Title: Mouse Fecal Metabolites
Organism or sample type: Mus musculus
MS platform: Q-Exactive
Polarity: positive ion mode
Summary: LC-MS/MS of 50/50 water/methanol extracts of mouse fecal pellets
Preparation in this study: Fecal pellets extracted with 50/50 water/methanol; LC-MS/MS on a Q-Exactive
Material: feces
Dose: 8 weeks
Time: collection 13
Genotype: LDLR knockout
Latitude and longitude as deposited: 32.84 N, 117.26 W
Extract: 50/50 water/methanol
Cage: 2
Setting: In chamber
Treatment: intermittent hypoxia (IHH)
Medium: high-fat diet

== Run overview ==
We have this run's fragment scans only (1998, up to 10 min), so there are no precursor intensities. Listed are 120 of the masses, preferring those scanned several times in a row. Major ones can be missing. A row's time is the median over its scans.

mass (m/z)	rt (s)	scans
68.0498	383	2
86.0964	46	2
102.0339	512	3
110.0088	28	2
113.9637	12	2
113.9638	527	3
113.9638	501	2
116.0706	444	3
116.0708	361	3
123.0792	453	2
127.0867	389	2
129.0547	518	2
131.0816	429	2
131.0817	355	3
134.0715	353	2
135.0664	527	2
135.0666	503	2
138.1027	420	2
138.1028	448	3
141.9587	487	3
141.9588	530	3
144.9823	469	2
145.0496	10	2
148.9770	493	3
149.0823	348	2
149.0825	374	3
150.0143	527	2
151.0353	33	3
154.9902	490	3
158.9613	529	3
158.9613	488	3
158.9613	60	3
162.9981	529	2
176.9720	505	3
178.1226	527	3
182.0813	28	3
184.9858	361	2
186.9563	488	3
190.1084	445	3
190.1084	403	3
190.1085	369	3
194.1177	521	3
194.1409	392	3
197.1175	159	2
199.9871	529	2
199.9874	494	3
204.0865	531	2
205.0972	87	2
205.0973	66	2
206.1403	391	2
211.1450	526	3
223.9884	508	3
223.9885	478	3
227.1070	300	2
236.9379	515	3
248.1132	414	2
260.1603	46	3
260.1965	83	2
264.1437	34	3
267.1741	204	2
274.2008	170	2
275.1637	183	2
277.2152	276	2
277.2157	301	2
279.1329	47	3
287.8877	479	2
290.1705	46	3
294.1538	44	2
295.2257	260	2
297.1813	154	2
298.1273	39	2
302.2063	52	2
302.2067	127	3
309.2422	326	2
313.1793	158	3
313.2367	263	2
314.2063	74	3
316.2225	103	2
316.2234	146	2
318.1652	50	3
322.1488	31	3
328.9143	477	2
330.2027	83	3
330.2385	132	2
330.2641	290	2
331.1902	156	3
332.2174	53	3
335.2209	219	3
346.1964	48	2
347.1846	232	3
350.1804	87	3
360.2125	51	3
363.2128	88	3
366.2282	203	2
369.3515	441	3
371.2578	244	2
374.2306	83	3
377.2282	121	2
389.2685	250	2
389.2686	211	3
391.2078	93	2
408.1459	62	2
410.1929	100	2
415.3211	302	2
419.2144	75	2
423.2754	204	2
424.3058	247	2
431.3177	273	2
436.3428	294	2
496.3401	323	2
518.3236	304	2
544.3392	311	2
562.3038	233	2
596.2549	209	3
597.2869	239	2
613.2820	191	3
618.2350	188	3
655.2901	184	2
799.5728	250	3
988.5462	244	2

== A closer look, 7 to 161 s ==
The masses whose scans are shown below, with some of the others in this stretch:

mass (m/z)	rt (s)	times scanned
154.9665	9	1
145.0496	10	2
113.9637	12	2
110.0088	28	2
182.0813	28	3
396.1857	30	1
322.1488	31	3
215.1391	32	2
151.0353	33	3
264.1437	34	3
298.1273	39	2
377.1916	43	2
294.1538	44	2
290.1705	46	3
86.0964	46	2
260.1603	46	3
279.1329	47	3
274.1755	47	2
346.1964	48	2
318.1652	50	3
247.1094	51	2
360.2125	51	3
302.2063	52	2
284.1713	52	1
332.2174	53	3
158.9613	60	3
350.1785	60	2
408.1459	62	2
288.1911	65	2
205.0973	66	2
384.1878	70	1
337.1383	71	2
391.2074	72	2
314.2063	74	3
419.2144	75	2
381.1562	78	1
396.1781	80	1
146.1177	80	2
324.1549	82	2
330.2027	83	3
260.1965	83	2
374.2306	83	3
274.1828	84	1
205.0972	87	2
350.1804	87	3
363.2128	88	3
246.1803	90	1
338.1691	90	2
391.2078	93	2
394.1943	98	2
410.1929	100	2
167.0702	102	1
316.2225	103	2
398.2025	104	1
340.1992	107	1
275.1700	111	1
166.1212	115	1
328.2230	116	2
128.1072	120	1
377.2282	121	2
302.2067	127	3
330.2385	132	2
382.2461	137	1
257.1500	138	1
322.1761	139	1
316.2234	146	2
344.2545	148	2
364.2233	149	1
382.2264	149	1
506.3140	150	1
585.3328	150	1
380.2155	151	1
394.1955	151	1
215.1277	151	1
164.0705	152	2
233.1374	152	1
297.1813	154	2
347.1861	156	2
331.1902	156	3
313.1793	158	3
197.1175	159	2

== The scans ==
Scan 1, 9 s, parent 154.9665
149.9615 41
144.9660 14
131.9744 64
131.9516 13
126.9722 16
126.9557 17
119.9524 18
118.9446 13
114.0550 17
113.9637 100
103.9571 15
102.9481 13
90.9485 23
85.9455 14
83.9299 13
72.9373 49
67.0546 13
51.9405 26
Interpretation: Reads as inorganic or metal-containing ion.

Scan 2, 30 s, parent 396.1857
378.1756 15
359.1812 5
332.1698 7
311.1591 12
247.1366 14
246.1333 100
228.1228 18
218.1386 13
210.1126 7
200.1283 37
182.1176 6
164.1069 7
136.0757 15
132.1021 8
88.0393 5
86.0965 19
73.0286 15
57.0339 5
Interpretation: C16H30NO10+; most likely C16H29NO10 as [M+H]+. No structure assigned.
Fragment ions: 57.0339: C3H5O+; 73.0286: C3H5O2+; 86.0965: C5H12N+; 88.0393: C3H6NO2+; 132.1021: C6H14NO2+; 136.0757: C8H10NO+; 164.1069: C10H14NO+; 182.1176: C10H16NO2+; 200.1283: C10H18NO3+; 210.1126: C11H16NO3+; 218.1386: C10H20NO4+; 228.1228: C11H18NO4+; 246.1333: C11H20NO5+; 332.1698: C15H26NO7+; 378.1756: C16H28NO9+

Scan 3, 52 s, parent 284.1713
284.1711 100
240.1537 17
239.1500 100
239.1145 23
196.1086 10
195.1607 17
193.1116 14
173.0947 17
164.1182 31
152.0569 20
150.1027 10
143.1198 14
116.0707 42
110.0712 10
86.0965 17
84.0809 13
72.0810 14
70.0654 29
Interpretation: Best ion formula, uncertain: C12H22N5O3+.
Fragment ions: 70.0654: C4H8N+; 72.0810: C4H10N+; 84.0809: C5H10N+; 86.0965: C5H12N+; 110.0712: C5H8N3+; 116.0707: C5H10NO2+; 150.1027: C8H12N3+; 152.0569: C5H6N5O+; 164.1182: C9H14N3+; 173.0947: C10H11N3+•; 195.1607: C10H19N4+; 196.1086: C9H14N3O2+; 239.1145: C10H15N4O3+; 239.1500: C11H19N4O2+; 284.1711: C12H22N5O3+ (precursor)

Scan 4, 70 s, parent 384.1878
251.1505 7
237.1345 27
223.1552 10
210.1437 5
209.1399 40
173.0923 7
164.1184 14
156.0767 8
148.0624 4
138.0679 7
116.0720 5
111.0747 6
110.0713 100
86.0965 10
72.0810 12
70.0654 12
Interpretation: [M+H]+ of C16H25N5O6; a weak lead is CC(C)C(NC(=O)C(N)Cc1cnc[nH]1)C(=O)NC(CCC(=O)O)C(=O)O or something close to it.
Chance of each structure for C16H25N5O6 [M+H]+: CC(C)C(NC(=O)C(N)Cc1cnc[nH]1)C(=O)NC(CCC(=O)O)C(=O)O (41%); not listed (59%)
Fragment ions: 70.0654: C4H8N+; 72.0810: C4H10N+; 86.0965: C5H12N+; 110.0713: C5H8N3+; 148.0624: C6H6N5+; 156.0767: C6H10N3O2+; 164.1184: C9H14N3+; 173.0923: C7H13N2O3+

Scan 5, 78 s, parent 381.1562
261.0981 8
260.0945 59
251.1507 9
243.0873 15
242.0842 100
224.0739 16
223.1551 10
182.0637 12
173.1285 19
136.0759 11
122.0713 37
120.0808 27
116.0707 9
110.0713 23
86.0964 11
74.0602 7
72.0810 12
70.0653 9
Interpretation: By mass alone: 120.0808 C8H10N+, 116.0707 C5H10NO2+, 86.0964 C5H12N+, 74.0602 C3H8NO+, 72.0810 C4H10N+, 70.0653 C4H8N+. Often a marker: 120.0808 (phenylalanine immonium); isomers are possible. Tentative formulas, best first: C20H21N4O4+, score 0.13. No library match.

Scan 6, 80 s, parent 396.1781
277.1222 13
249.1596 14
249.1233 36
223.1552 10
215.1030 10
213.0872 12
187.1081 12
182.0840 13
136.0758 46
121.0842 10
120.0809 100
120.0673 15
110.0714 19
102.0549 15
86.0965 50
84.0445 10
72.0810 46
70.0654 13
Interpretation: C18H26N3O7+; most likely C18H25N3O7 as [M+H]+. No structure assigned. Class: Polypeptides.
Chance of each structure for C18H25N3O7 [M+H]+: Val-Asp-Tyr, CC(C)C(N)C(=O)NC(CC(=O)O)C(=O)NC(Cc1ccc(O)cc1)C(=O)O (49%); not listed (51%)
Fragment ions: 70.0654: C4H8N+; 72.0810: C4H10N+; 84.0445: C4H6NO+; 86.0965: C5H12N+; 102.0549: C4H8NO2+; 110.0714: C5H8N3+; 120.0673: C7H8N2+•; 120.0809: C8H10N+; 136.0758: C8H10NO+; 182.0840: C12H10N2+•; 187.1081: C8H15N2O3+; 213.0872: C9H13N2O4+; 215.1030: C9H15N2O4+; 249.1233: C13H17N2O3+; 249.1596: C14H21N2O2+; 277.1222: C17H15N3O+•

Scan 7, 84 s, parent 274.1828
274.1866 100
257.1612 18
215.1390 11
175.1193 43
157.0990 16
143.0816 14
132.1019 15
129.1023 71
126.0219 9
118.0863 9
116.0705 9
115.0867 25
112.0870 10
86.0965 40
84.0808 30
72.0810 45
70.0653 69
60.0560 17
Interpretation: By mass alone: 118.0863 C5H12NO2+, 116.0705 C5H10NO2+, 86.0965 C5H12N+, 84.0808 C5H10N+, 72.0810 C4H10N+, 70.0653 C4H8N+. Often a marker: 86.0965 (leucine or isoleucine immonium), 84.0808 (lysine or pipecolate immonium), 70.0653 (proline immonium); isomers are possible. No formula scored well. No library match.

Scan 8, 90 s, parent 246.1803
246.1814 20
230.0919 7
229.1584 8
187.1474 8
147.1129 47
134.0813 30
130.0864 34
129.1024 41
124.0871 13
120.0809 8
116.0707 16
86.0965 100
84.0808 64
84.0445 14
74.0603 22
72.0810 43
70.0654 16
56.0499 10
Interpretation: C11H24N3O3+; most likely C11H23N3O3 as [M+H]+. No structure assigned.
Chance of each structure for C11H23N3O3 [M+H]+: Valyllysine, CC(C)C(N)C(=O)NC(CCCCN)C(=O)O (34%); Lysylvaline, CC(C)C(NC(=O)C(N)CCCCN)C(=O)O (6%); not listed (60%)
Fragment ions: 56.0499: C3H6N+; 70.0654: C4H8N+; 72.0810: C4H10N+; 74.0603: C3H8NO+; 84.0445: C4H6NO+; 84.0808: C5H10N+; 86.0965: C5H12N+; 116.0707: C5H10NO2+; 120.0809: C8H10N+; 124.0871: C6H10N3+; 129.1024: C6H13N2O+; 130.0864: C6H12NO2+; 134.0813: C5H12NO3+; 147.1129: C6H15N2O2+; 246.1814: C11H24N3O3+ (precursor)

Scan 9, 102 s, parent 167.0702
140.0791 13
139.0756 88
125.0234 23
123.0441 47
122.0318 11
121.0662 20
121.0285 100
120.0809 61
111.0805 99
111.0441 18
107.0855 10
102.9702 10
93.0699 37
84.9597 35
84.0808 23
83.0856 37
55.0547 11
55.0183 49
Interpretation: The ion is best explained as C9H11O3+.
Fragment ions: 55.0183: C3H3O+; 55.0547: C4H7+; 83.0856: C6H11+; 93.0699: C7H9+; 111.0441: C6H7O2+; 111.0805: C7H11O+; 121.0285: C7H5O2+; 123.0441: C7H7O2+; 125.0234: C6H5O3+; 139.0756: C8H11O2+

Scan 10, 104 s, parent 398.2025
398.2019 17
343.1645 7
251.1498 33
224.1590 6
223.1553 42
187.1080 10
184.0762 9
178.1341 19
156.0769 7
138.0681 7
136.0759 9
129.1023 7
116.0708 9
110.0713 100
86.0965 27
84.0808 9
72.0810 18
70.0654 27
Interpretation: C17H28N5O6+; most likely C17H27N5O6 as [M+H]+. No structure assigned.
Fragment ions: 70.0654: C4H8N+; 72.0810: C4H10N+; 84.0808: C5H10N+; 86.0965: C5H12N+; 110.0713: C5H8N3+; 116.0708: C5H10NO2+; 129.1023: C6H13N2O+; 136.0759: C8H10NO+; 156.0769: C6H10N3O2+; 178.1341: C10H16N3+; 184.0762: C12H10NO+; 187.1080: C8H15N2O3+; 398.2019: C17H28N5O6+ (precursor)

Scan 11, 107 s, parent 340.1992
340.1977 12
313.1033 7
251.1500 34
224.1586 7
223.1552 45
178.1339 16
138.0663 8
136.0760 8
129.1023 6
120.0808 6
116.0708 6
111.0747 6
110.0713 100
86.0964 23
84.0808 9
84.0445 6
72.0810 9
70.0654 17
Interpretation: C15H26N5O4+; most likely C15H25N5O4 as [M+H]+. No structure assigned.
Chance of each structure for C15H25N5O4 [M+H]+: CCC(C)C(NC(=O)C(Cc1cnc[nH]1)NC(=O)C(C)N)C(=O)O (9%); CC(C)CC(NC(=O)C(Cc1cnc[nH]1)NC(=O)C(C)N)C(=O)O (4%); not listed (87%)
Fragment ions: 70.0654: C4H8N+; 72.0810: C4H10N+; 84.0445: C4H6NO+; 84.0808: C5H10N+; 86.0964: C5H12N+; 110.0713: C5H8N3+; 116.0708: C5H10NO2+; 120.0808: C8H10N+; 129.1023: C6H13N2O+; 136.0760: C8H10NO+; 138.0663: C6H8N3O+; 178.1339: C10H16N3+; 223.1552: C11H19N4O+; 251.1500: C12H19N4O2+; 340.1977: C15H26N5O4+ (precursor)

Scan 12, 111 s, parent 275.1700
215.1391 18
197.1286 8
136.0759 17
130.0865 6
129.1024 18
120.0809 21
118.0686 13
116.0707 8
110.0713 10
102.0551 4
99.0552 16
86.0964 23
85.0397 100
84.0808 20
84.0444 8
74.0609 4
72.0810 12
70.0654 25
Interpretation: By mass alone: 116.0707 C5H10NO2+, 99.0552 C4H7N2O+, 86.0964 C5H12N+, 85.0397 C3H5N2O+, 84.0808 C5H10N+, 84.0444 C4H6NO+, 72.0810 C4H10N+, 70.0654 C4H8N+. Often a marker: 86.0964 (leucine or isoleucine immonium), 84.0808 (lysine or pipecolate immonium), 70.0654 (proline immonium); isomers are possible. No formula scored well. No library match.

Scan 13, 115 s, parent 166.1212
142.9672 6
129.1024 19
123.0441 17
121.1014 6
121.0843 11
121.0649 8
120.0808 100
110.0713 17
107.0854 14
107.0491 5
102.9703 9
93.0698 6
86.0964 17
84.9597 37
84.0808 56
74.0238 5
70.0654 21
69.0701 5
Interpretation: By mass alone: 121.1014 C9H13+, 120.0808 C8H10N+, 107.0854 C8H11+, 93.0698 C7H9+, 86.0964 C5H12N+, 84.0808 C5H10N+, 70.0654 C4H8N+. Often a marker: 120.0808 (phenylalanine immonium), 86.0964 (leucine or isoleucine immonium), 84.0808 (lysine or pipecolate immonium); isomers are possible. No formula scored well. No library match.

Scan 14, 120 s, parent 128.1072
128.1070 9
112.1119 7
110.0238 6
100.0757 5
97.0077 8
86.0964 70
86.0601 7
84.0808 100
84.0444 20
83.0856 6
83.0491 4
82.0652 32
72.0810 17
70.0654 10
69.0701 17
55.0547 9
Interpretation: The ion is C7H14NO+.
Fragment ions: 55.0547: C4H7+; 69.0701: C5H9+; 70.0654: C4H8N+; 72.0810: C4H10N+; 82.0652: C5H8N+; 83.0491: C5H7O+; 83.0856: C6H11+; 84.0444: C4H6NO+; 84.0808: C5H10N+; 86.0601: C4H8NO+; 86.0964: C5H12N+; 100.0757: C5H10NO+; 128.1070: C7H14NO+ (precursor)

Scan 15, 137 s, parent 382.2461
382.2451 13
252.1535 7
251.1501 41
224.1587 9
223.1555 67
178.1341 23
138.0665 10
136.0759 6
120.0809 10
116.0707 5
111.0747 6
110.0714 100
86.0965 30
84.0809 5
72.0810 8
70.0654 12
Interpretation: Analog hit: Histidinyl-Leucine | CC(C)CC(NC(=O)C(N)Cc1c[nH]cn1)C(=O)O | [M+H]+ | delta +113.0841 | +C6H11NO. Ion C18H32N5O4+, neutral C18H31N5O4. Likely change: a leucine or isoleucine residue added. The link is tentative.
Fragment ions: 70.0654: C4H8N+; 72.0810: C4H10N+; 84.0809: C5H10N+; 86.0965: C5H12N+; 110.0714: C5H8N3+; 116.0707: C5H10NO2+; 120.0809: C8H10N+; 136.0759: C8H10NO+; 138.0665: C6H8N3O+; 178.1341: C10H16N3+; 223.1555: C11H19N4O+; 251.1501: C12H19N4O2+; 382.2451: C18H32N5O4+ (precursor)

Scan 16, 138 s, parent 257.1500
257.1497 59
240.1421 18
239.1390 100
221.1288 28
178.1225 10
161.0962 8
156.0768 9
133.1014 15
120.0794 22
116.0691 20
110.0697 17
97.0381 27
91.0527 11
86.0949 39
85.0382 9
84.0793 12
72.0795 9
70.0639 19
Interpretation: Losses from the precursor: H2O to 239.1390, 2 H2O to 221.1288. By mass alone: 133.1014 C10H13+. No formula scored well. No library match.

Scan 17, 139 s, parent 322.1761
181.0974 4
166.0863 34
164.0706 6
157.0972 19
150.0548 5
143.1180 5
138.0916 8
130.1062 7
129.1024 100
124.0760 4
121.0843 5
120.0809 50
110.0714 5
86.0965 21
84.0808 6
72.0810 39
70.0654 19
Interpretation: [M+H]+ of C16H23N3O4; a weak lead is Val-Gly-Phe, CC(C)C(N)C(=O)NCC(=O)NC(Cc1ccccc1)C(=O)O or something close to it.
Fragment ions: 70.0654: C4H8N+; 72.0810: C4H10N+; 84.0808: C5H10N+; 86.0965: C5H12N+; 110.0714: C5H8N3+; 120.0809: C8H10N+; 124.0760: C7H10NO+; 129.1024: C6H13N2O+; 138.0916: C8H12NO+; 143.1180: C7H15N2O+; 150.0548: C8H8NO2+; 157.0972: C7H13N2O2+; 164.0706: C9H10NO2+; 166.0863: C9H12NO2+; 181.0974: C9H13N2O2+

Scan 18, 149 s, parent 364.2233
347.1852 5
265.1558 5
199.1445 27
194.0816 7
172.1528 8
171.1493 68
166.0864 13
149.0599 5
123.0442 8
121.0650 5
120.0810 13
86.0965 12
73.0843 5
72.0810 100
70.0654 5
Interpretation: [M+H]+ of C19H29N3O4; probably Val-Val-Phe, CC(C)C(N)C(=O)NC(C(=O)NC(Cc1ccccc1)C(=O)O)C(C)C or a near isomer. Class: Polypeptides.
Fragment ions: 70.0654: C4H8N+; 72.0810: C4H10N+; 86.0965: C5H12N+; 120.0810: C8H10N+; 121.0650: C8H9O+; 123.0442: C7H7O2+; 149.0599: C9H9O2+; 166.0864: C9H12NO2+; 171.1493: C9H19N2O+; 194.0816: C10H12NO3+; 199.1445: C10H19N2O2+; 265.1558: C14H21N2O3+

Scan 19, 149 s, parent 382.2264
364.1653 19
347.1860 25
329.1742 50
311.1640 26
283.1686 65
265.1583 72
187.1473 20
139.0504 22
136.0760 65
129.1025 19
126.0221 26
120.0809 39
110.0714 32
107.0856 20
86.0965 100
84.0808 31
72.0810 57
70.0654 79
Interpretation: By mass alone: 120.0809 C8H10N+, 107.0856 C8H11+, 86.0965 C5H12N+, 84.0808 C5H10N+, 72.0810 C4H10N+, 70.0654 C4H8N+. Often a marker: 120.0809 (phenylalanine immonium), 86.0965 (leucine or isoleucine immonium), 84.0808 (lysine or pipecolate immonium); isomers are possible. No formula scored well. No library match.

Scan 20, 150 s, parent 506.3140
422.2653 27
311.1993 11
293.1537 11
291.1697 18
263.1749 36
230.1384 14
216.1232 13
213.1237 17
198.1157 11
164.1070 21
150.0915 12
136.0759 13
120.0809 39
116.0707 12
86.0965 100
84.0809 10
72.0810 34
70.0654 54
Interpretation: By mass alone: 120.0809 C8H10N+, 116.0707 C5H10NO2+, 86.0965 C5H12N+, 84.0809 C5H10N+, 72.0810 C4H10N+, 70.0654 C4H8N+. Often a marker: 120.0809 (phenylalanine immonium), 86.0965 (leucine or isoleucine immonium), 70.0654 (proline immonium); isomers are possible. No formula scored well. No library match.

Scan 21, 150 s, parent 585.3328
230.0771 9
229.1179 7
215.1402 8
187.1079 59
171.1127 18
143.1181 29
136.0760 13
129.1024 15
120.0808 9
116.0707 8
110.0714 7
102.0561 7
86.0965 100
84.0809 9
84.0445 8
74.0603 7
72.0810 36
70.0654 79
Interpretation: By mass alone: 120.0808 C8H10N+, 116.0707 C5H10NO2+, 102.0561 C4H8NO2+, 86.0965 C5H12N+, 84.0809 C5H10N+, 84.0445 C4H6NO+, 74.0603 C3H8NO+, 72.0810 C4H10N+, 70.0654 C4H8N+. Often a marker: 86.0965 (leucine or isoleucine immonium), 70.0654 (proline immonium); isomers are possible. No formula scored well. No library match.

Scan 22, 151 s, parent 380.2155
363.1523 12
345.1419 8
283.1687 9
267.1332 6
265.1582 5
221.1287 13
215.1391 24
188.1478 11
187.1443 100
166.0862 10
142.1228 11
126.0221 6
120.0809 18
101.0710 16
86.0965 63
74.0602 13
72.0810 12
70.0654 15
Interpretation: [M+H]+ of C19H29N3O5; a weak lead is Thr-Ile-Phe, CCC(C)C(NC(=O)C(N)C(C)O)C(=O)NC(Cc1ccccc1)C(=O)O or something close to it. Class: Polypeptides.
Fragment ions: 70.0654: C4H8N+; 72.0810: C4H10N+; 74.0602: C3H8NO+; 86.0965: C5H12N+; 101.0710: C4H9N2O+; 120.0809: C8H10N+; 142.1228: C8H16NO+; 166.0862: C9H12NO2+; 187.1443: C9H19N2O2+; 215.1391: C10H19N2O3+; 221.1287: C12H17N2O2+; 267.1332: C13H19N2O4+

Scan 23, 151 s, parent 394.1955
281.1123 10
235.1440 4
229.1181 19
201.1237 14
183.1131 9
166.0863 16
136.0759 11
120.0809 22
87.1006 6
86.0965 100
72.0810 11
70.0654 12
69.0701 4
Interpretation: C19H28N3O6+; most likely C19H27N3O6 as [M+H]+. No structure assigned.
Fragment ions: 69.0701: C5H9+; 70.0654: C4H8N+; 72.0810: C4H10N+; 86.0965: C5H12N+; 120.0809: C8H10N+; 136.0759: C8H10NO+; 166.0863: C9H12NO2+; 183.1131: C9H15N2O2+; 201.1237: C9H17N2O3+; 229.1181: C10H17N2O4+; 235.1440: C13H19N2O2+; 281.1123: C13H17N2O5+

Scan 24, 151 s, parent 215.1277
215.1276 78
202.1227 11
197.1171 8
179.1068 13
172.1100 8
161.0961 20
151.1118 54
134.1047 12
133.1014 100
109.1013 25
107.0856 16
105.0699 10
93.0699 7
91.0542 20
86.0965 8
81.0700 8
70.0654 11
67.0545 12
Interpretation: Losses from the precursor: 2 H2O to 179.1068, 3 H2O to 161.0961, CH2O2 + H2O to 151.1118. By mass alone: 109.1013 C8H13+, 107.0856 C8H11+, 93.0699 C7H9+, 86.0965 C5H12N+, 81.0700 C6H9+, 70.0654 C4H8N+, 67.0545 C5H7+. No formula scored well. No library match.

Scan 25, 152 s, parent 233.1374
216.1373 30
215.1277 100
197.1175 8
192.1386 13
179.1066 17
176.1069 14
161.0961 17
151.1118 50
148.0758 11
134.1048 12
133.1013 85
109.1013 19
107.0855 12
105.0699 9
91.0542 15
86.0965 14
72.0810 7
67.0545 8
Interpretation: Losses from the precursor: H2O to 215.1277, 3 H2O to 179.1066. By mass alone: 133.1013 C10H13+, 109.1013 C8H13+, 107.0855 C8H11+, 105.0699 C8H9+, 91.0542 C7H7+, 86.0965 C5H12N+, 72.0810 C4H10N+, 67.0545 C5H7+. No formula scored well. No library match.

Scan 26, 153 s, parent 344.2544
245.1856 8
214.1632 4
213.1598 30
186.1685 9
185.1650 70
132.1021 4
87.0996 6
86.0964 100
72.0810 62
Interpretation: C17H34N3O4+; most likely C17H33N3O4 as [M+H]+. No structure assigned. Class: Polypeptides.
Chance of each structure for C17H33N3O4 [M+H]+: Val-Ile-Ile, CCC(C)C(NC(=O)C(NC(=O)C(N)C(C)C)C(C)CC)C(=O)O (6%); Val-Ile-Leu, CCC(C)C(NC(=O)C(N)C(C)C)C(=O)NC(CC(C)C)C(=O)O (4%); Val-Leu-Ile, CCC(C)C(NC(=O)C(CC(C)C)NC(=O)C(N)C(C)C)C(=O)O (3%); not listed (87%)
Fragment ions: 72.0810: C4H10N+; 86.0964: C5H12N+; 132.1021: C6H14NO2+; 185.1650: C10H21N2O+; 213.1598: C11H21N2O2+; 245.1856: C12H25N2O3+

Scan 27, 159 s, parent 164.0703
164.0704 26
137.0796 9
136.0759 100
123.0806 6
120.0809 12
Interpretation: [M+H-H2O]+ of C9H11NO3; a weak lead is Tyrosine, NC(Cc1ccc(O)cc1)C(=O)O or something close to it.
Chance of each structure for C9H11NO3 [M+H-H2O]+: Tyrosine, NC(Cc1ccc(O)cc1)C(=O)O (7%); 3-Hydroxyphenylalanine, NC(Cc1cccc(O)c1)C(=O)O (3%); not listed (90%)
Fragment ions: 120.0809: C8H10N+; 136.0759: C8H10NO+; 164.0704: C9H10NO2+ (precursor)

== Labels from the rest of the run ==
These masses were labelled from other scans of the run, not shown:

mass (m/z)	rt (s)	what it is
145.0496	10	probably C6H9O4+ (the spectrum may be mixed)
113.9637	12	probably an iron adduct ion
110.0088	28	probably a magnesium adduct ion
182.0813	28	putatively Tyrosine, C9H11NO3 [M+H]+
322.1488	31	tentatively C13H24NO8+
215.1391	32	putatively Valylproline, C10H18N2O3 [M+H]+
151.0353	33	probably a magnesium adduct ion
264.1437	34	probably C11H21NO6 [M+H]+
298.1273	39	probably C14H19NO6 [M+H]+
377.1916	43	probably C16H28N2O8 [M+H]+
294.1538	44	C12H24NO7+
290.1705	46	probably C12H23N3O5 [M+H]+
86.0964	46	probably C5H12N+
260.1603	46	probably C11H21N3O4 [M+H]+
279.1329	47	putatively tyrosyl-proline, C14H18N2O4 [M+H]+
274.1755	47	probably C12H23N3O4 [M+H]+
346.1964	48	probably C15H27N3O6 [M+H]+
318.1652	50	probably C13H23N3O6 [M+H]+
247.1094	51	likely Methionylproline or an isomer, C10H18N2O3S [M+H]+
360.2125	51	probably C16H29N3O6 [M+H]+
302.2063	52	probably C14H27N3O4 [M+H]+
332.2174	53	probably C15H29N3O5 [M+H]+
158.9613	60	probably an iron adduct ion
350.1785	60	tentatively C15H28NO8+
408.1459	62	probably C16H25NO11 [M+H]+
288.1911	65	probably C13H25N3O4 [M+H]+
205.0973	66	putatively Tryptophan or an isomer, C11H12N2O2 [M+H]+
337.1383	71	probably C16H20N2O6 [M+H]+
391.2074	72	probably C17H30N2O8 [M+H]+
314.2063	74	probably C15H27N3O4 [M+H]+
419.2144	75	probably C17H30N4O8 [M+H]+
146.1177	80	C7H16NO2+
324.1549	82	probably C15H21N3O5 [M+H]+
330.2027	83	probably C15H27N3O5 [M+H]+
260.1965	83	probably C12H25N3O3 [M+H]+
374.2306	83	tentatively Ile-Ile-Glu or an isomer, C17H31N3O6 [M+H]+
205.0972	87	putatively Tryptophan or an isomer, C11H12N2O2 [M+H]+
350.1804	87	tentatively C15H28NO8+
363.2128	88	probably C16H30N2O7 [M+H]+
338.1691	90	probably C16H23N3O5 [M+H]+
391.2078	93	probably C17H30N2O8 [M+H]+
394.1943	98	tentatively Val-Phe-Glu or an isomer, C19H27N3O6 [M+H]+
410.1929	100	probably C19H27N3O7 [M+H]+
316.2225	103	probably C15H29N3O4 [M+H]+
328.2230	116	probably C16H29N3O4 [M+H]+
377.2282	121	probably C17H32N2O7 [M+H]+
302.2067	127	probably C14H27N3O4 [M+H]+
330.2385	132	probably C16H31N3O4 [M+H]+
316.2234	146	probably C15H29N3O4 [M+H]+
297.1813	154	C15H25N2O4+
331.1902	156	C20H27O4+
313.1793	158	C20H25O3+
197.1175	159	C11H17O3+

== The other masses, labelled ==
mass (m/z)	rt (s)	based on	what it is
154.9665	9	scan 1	probably an inorganic or metal-containing ion
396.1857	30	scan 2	probably C16H29NO10 [M+H]+
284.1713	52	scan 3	tentatively C12H22N5O3+
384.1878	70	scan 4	tentatively CC(C)C(NC(=O)C(N)Cc1cnc[nH]1)C(=O)NC(CCC(=O)O)C(=O)O or an isomer, C16H25N5O6 [M+H]+
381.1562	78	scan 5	unlabelled
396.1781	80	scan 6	probably C18H25N3O7 [M+H]+
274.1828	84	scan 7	unlabelled
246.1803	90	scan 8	probably C11H23N3O3 [M+H]+
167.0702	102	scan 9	C9H11O3+
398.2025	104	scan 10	probably C17H27N5O6 [M+H]+
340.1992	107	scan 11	probably C15H25N5O4 [M+H]+
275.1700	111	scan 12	unlabelled
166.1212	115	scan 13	unlabelled
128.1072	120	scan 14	C7H14NO+
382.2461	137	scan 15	probably C18H31N5O4 [M+H]+
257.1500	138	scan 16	unlabelled
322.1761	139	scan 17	tentatively Val-Gly-Phe or an isomer, C16H23N3O4 [M+H]+
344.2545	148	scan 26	probably C17H33N3O4 [M+H]+
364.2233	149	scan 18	likely Val-Val-Phe or an isomer, C19H29N3O4 [M+H]+
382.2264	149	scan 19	unlabelled
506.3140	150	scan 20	unlabelled
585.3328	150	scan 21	unlabelled
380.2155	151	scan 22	tentatively Thr-Ile-Phe or an isomer, C19H29N3O5 [M+H]+
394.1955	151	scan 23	probably C19H27N3O6 [M+H]+
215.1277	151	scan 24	unlabelled
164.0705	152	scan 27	tentatively Tyrosine or an isomer, C9H11NO3 [M+H-H2O]+
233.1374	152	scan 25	unlabelled
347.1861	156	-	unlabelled